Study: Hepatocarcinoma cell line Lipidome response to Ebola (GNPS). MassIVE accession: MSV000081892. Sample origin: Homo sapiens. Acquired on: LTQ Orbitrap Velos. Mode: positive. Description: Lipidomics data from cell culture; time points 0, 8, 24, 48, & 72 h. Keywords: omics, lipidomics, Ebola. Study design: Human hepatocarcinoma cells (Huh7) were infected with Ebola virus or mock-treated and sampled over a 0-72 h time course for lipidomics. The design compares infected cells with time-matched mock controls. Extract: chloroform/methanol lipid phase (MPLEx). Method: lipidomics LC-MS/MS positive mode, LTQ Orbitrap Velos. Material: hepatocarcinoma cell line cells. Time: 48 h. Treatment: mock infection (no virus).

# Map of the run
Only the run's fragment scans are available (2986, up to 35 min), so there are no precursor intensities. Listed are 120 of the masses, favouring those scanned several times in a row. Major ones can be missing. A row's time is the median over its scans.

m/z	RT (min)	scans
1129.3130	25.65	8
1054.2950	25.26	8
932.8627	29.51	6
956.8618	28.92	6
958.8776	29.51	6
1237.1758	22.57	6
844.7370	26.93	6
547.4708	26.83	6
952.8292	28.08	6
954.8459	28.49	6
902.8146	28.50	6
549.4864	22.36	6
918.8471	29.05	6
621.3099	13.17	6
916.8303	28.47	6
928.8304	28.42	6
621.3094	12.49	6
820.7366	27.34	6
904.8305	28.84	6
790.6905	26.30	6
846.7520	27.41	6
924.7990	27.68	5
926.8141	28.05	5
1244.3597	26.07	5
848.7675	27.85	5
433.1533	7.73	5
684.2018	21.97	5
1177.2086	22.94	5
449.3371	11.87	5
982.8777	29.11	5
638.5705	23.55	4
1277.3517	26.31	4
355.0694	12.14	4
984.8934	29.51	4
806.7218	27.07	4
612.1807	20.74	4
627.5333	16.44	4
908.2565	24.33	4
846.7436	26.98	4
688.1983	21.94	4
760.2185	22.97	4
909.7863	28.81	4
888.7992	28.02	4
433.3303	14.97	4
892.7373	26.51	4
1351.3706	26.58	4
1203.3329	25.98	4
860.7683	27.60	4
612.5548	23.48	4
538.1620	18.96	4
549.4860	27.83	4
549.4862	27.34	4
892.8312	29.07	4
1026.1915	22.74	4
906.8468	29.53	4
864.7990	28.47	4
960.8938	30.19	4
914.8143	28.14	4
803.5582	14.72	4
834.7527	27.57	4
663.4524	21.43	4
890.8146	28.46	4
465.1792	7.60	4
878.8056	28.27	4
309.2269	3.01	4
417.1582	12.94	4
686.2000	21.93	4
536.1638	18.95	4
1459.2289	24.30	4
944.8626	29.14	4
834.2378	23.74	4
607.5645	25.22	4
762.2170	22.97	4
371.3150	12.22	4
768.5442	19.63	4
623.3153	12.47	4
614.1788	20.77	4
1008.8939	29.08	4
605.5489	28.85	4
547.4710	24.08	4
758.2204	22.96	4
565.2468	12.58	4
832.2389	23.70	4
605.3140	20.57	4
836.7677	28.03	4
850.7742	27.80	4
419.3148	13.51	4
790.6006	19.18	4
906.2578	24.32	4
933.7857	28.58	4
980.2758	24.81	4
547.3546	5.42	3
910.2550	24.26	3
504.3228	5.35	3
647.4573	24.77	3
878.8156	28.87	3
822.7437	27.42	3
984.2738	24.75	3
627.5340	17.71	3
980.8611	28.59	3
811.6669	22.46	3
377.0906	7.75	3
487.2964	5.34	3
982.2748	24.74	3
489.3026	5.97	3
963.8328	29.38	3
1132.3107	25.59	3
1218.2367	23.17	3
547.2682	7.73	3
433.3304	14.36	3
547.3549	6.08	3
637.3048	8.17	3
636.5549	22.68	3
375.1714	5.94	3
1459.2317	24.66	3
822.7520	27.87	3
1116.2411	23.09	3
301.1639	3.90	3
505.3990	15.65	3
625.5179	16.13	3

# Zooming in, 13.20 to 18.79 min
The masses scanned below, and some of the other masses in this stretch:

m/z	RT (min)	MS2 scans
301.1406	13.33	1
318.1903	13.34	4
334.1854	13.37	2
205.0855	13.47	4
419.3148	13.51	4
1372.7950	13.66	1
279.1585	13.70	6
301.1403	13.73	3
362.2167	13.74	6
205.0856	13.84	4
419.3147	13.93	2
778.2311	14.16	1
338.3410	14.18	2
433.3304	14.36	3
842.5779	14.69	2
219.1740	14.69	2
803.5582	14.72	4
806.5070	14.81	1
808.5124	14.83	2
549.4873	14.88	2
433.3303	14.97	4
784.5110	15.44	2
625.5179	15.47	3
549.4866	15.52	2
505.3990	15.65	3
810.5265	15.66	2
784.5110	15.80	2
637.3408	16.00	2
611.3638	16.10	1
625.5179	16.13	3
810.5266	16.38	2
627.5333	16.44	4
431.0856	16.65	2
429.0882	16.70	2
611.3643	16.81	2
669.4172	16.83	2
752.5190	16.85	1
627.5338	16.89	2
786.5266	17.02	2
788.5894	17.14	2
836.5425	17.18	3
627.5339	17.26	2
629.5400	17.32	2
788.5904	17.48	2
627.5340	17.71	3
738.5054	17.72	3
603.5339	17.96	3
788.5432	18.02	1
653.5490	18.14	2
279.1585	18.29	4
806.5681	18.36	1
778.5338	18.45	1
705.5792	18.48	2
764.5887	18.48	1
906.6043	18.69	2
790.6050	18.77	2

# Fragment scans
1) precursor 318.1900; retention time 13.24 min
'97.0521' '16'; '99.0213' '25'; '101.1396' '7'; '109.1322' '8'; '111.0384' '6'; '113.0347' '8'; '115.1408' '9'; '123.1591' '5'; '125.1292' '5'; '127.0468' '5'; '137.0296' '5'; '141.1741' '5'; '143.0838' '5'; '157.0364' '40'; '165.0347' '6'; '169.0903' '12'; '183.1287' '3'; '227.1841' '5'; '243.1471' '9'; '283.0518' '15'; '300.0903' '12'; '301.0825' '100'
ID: Ion formula C15H28NO6+; adduct and structure open. A better scan would help confirm this. Some main peaks are unassigned, so the spectrum may be mixed.

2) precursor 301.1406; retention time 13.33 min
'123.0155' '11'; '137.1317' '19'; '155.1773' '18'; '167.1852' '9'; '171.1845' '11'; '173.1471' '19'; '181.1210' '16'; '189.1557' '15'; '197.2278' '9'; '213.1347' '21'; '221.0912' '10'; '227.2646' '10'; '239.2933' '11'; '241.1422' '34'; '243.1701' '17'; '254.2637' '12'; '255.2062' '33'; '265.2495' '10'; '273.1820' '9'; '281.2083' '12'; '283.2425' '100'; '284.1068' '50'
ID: Ion formula probably C16H22NaO4+. Some main peaks are unassigned, so the spectrum may be mixed.

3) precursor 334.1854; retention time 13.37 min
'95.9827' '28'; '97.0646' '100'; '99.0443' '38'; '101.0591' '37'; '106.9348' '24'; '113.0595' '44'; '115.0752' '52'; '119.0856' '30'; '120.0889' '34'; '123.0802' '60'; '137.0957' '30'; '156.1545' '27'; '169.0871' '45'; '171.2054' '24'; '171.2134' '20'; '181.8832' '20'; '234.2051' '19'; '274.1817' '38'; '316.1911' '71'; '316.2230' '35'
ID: Ion C15H28NO7+, likely [M+NH4]+ of C15H24O7; structure open. A better scan would help confirm this. Estimated probability 0.75.
Peaks:
m/z 97.0646 C6H9O+
m/z 99.0443 C5H7O2+
m/z 101.0591 C5H9O2+
m/z 113.0595 C6H9O2+
m/z 115.0752 C6H11O2+
m/z 119.0856 C9H11+
m/z 123.0802 C8H11O+
m/z 137.0957 C9H13O+ (C6H15NO6 lost)

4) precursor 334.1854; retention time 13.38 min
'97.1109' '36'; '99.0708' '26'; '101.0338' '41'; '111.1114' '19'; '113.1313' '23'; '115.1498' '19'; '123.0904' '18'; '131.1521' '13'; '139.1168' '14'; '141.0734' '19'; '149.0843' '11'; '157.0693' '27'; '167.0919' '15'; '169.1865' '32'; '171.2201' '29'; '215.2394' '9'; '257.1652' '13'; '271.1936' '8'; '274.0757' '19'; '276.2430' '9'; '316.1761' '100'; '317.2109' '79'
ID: Ion formula probably C15H28NO7+. A better scan would help confirm this. Some main peaks are unassigned, so the spectrum may be mixed.

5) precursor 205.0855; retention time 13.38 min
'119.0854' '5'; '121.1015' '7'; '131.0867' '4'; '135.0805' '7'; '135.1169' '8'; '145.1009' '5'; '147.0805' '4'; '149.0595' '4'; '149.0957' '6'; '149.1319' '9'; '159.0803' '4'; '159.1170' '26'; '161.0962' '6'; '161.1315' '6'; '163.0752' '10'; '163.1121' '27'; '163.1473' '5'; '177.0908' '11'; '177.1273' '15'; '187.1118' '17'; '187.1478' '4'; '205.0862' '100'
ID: Ion formula probably C12H13O3+. A better scan would help confirm this.

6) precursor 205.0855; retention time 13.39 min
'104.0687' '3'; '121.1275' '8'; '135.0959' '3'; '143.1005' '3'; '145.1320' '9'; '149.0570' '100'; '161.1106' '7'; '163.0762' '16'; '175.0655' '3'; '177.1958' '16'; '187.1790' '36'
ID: Ion formula probably C12H13O3+. A better scan would help confirm this. Some main peaks are unassigned, so the spectrum may be mixed.

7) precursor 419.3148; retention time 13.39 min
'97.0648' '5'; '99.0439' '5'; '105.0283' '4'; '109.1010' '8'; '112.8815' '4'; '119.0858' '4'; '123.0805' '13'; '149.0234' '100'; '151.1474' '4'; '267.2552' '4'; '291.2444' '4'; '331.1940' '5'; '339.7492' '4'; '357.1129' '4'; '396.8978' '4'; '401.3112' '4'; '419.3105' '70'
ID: Formula candidates: C26H43O4+ 0.67. The first would be C26H42O4 as [M+H]+. Assuming C26H43O4+: fragment formulas: 151.1474 C11H19+, 149.0234 C8H5O3+, 123.0805 C8H11O+, 119.0858 C9H11+, 109.1010 C8H13+, 99.0439 C5H7O2+, 97.0648 C6H9O+. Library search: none.

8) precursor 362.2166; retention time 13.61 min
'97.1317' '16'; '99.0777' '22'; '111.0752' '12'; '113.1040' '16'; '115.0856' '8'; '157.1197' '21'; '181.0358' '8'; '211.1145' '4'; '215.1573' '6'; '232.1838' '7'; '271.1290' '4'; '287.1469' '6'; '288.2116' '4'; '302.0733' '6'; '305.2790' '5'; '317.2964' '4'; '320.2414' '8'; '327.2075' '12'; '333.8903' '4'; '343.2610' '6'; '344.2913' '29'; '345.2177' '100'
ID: Ion formula C17H32NO7+; adduct and structure open. A better scan would help confirm this.

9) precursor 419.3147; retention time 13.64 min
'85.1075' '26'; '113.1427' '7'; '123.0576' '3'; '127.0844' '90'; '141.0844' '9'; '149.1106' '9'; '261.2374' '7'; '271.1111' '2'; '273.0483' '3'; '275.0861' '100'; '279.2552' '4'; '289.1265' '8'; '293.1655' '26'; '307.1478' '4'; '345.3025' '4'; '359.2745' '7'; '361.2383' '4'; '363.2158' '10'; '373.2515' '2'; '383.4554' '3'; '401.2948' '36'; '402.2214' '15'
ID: Ion formula C26H43O4+; adduct and structure open. A better scan would help confirm this. Some main peaks are unassigned, so the spectrum may be mixed.

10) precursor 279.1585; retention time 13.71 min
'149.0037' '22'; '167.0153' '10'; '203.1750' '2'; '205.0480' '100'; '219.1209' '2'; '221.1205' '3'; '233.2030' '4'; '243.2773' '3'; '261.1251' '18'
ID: Ion formula C16H23O4+; adduct and structure open. A better scan would help confirm this. Some main peaks are unassigned, so the spectrum may be mixed.

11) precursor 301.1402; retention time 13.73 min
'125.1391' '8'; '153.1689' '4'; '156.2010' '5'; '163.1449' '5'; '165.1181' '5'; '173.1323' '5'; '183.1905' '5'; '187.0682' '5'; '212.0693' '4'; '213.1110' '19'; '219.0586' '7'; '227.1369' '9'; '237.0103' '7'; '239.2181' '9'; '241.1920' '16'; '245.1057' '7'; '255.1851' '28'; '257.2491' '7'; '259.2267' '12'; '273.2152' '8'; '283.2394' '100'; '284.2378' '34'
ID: Ion formula probably C16H22NaO4+. A better scan would help confirm this. Some main peaks are unassigned, so the spectrum may be mixed.

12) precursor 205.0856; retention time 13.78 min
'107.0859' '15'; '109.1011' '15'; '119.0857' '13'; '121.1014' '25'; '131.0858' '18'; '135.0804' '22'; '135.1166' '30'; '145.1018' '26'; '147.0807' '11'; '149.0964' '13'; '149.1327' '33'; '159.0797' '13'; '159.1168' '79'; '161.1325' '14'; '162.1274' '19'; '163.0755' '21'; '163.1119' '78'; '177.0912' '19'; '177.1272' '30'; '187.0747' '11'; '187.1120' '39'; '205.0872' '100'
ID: Ion formula probably C12H13O3+. A better scan would help confirm this.

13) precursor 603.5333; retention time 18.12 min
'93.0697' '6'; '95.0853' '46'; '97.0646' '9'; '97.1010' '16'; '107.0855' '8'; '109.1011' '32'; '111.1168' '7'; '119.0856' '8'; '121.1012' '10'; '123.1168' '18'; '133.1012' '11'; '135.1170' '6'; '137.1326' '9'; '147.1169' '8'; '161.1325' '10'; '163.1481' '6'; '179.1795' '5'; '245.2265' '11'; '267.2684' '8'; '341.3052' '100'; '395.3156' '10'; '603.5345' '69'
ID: Ion C39H71O4+, likely [M+H-H2O]+ of C39H72O5; structure open. Estimated probability 0.83. Likely class: Glycerolipids.
Peaks:
m/z 93.0697 C7H9+
m/z 95.0853 C7H11+
m/z 97.0646 C6H9O+
m/z 97.1010 C7H13+
m/z 107.0855 C8H11+
m/z 109.1011 C8H13+
m/z 111.1168 C8H15+
m/z 119.0856 C9H11+
m/z 121.1012 C9H13+
m/z 123.1168 C9H15+
m/z 133.1012 C10H13+
m/z 135.1170 C10H15+
m/z 137.1326 C10H17+
m/z 147.1169 C11H15+
m/z 161.1325 C12H17+
m/z 163.1481 C12H19+
m/z 179.1795 C13H23+
m/z 245.2265 C18H29+
m/z 267.2684 C18H35O+
m/z 341.3052 C21H41O3+
m/z 395.3156 C24H43O4+
m/z 603.5345 C39H71O4+ precursor

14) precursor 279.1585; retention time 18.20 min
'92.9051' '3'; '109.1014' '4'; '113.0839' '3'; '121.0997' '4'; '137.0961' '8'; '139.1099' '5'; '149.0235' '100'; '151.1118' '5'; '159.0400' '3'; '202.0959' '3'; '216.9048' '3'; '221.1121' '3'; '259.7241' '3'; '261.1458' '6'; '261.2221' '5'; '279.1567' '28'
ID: Ion C16H23O4+, likely [M+H]+ of C16H22O4; structure open. Estimated probability 0.83. Likely class: Benzene and substituted derivatives. A better scan would help confirm this.
Possible structures for C16H22O4 [M+H]+ (probability):
Dibutyl phthalate, CCCCOC(=O)c1ccccc1C(=O)OCCCC (12%)
Diisobutyl phthalate, CC(C)COC(=O)c1ccccc1C(=O)OCC(C)C (5%)
Octyl hydrogen phthalate, CCCCCCCCOC(=O)c1ccccc1C(=O)O (4%)
not listed (79%)
Peaks:
m/z 137.0961 C9H13O+ (C7H10O3 lost)
m/z 149.0235 C8H5O3+ (C8H18O lost)
m/z 151.1118 C10H15O+ (C6H8O3 lost)
m/z 279.1567 C16H23O4+ precursor

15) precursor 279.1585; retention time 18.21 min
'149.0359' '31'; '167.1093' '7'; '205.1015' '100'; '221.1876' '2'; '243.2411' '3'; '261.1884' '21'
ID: Ion formula C16H23O4+; adduct and structure open. A better scan would help confirm this.

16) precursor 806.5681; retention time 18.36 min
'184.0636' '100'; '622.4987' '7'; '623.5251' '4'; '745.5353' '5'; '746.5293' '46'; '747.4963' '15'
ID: Ion formula probably C46H81NO8P+. A better scan would help confirm this.

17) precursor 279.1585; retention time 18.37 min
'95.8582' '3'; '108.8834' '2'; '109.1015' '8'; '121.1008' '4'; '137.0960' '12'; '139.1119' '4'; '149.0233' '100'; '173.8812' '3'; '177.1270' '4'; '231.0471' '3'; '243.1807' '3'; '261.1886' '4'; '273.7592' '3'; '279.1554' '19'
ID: Ion C16H23O4+, likely [M+H]+ of C16H22O4; structure open. Estimated probability 0.95. Likely class: Benzene and substituted derivatives.
Peaks:
m/z 109.1015 C8H13+ (C8H10O4 lost)
m/z 137.0960 C9H13O+ (C7H10O3 lost)
m/z 149.0233 C8H5O3+ (C8H18O lost)

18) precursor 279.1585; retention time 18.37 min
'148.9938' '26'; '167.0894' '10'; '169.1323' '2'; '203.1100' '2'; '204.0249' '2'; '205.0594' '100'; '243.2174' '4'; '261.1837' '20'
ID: Ion formula C16H23O4+; adduct and structure open. A better scan would help confirm this. Some main peaks are unassigned, so the spectrum may be mixed.

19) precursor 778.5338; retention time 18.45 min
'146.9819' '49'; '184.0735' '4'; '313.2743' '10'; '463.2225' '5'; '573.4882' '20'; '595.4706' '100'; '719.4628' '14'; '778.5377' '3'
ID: Ion formula probably C42H78NNaO8P+. Estimated probability 0.51. Likely class: Glycerophospholipids.
Peaks:
m/z 146.9819 C2H5NaO4P+
m/z 313.2743 C19H37O3+
m/z 463.2225 C23H37NaO6P+
m/z 573.4882 C37H65O4+
m/z 719.4628 C39H69NaO8P+ (C3H9N lost)
m/z 778.5377 C42H78NNaO8P+ precursor

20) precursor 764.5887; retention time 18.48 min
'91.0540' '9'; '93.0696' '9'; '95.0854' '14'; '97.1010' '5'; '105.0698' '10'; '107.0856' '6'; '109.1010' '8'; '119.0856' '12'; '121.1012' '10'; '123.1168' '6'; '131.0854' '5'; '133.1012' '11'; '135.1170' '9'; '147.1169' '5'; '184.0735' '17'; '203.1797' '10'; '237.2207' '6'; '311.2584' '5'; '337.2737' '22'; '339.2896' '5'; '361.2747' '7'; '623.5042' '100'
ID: By mass alone: 147.1169 C11H15+, 135.1170 C10H15+, 133.1012 C10H13+, 123.1168 C9H15+, 121.1012 C9H13+, 119.0856 C9H11+, 109.1010 C8H13+, 107.0856 C8H11+, 105.0698 C8H9+, 95.0854 C7H11+, 93.0696 C7H9+, 91.0540 C7H7+. No confident formula. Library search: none.

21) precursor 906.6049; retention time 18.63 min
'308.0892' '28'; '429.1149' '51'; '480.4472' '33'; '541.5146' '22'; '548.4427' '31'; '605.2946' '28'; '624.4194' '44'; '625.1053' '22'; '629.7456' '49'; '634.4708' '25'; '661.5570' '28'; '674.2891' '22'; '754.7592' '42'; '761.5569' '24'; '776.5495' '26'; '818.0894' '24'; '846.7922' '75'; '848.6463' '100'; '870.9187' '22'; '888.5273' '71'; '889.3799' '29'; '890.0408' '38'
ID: Ion formula probably C47H89NO13P+.

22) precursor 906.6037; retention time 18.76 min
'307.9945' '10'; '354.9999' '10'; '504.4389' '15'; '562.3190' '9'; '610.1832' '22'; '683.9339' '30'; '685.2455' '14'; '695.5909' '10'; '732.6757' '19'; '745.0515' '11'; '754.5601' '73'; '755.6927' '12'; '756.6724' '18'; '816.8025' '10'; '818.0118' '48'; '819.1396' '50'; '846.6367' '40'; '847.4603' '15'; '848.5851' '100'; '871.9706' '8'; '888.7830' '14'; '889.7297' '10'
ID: Ion formula probably C47H89NO13P+. A better scan would help confirm this.

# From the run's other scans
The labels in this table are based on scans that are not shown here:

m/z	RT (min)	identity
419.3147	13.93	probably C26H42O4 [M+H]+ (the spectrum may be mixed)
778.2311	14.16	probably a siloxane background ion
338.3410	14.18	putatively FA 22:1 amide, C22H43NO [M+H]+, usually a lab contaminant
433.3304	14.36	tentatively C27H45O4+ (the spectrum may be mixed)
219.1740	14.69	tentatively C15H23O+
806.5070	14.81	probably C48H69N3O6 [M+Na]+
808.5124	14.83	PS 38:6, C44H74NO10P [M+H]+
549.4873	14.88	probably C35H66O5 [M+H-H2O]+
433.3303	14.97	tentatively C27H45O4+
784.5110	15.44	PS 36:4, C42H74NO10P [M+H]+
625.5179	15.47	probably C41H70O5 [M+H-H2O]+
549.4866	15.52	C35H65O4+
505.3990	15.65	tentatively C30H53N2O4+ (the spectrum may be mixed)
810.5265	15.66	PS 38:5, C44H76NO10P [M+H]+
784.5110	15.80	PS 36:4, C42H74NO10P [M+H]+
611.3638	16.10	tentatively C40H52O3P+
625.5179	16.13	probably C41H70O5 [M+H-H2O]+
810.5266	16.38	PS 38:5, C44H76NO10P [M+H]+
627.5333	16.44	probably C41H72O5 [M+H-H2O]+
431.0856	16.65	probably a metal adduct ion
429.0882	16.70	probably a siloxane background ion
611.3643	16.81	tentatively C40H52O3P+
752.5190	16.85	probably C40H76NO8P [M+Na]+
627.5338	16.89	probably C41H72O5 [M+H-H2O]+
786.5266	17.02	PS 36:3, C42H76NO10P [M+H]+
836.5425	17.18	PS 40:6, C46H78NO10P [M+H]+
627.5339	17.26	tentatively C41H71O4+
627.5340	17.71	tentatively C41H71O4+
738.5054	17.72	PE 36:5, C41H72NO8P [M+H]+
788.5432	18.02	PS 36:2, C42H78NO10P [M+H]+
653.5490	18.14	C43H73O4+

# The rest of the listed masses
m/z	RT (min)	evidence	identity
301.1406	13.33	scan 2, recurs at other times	tentatively C16H22NaO4+ (the spectrum may be mixed) (perhaps background, or a peak's tail)
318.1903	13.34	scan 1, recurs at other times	probably C15H28NO6+ (the spectrum may be mixed) (perhaps background, or a peak's tail)
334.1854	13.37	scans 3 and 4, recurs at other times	probably C15H24O7 [M+NH4]+ (perhaps background, or a peak's tail)
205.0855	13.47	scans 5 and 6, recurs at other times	tentatively C12H13O3+ (perhaps background, or a peak's tail)
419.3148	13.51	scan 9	probably C26H43O4+ (the spectrum may be mixed)
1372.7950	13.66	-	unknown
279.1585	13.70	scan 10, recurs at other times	probably C16H23O4+ (the spectrum may be mixed) (perhaps background, or a peak's tail)
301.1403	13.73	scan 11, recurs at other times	tentatively C16H22NaO4+ (the spectrum may be mixed) (perhaps background, or a peak's tail)
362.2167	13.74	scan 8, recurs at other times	probably C17H32NO7+ (perhaps background, or a peak's tail)
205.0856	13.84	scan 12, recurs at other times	tentatively C12H13O3+ (perhaps background, or a peak's tail)
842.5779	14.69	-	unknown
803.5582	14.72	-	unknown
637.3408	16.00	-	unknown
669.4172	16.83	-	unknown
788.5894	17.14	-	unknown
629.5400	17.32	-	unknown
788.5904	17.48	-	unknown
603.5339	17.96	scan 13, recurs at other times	probably C39H72O5 [M+H-H2O]+ (perhaps background, or a peak's tail)
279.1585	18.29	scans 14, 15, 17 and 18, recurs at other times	probably C16H22O4 [M+H]+ (perhaps background, or a peak's tail)
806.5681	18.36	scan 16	tentatively C46H81NO8P+
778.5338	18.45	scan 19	tentatively C42H78NNaO8P+
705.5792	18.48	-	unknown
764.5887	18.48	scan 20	unknown
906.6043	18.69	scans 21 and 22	tentatively C47H89NO13P+
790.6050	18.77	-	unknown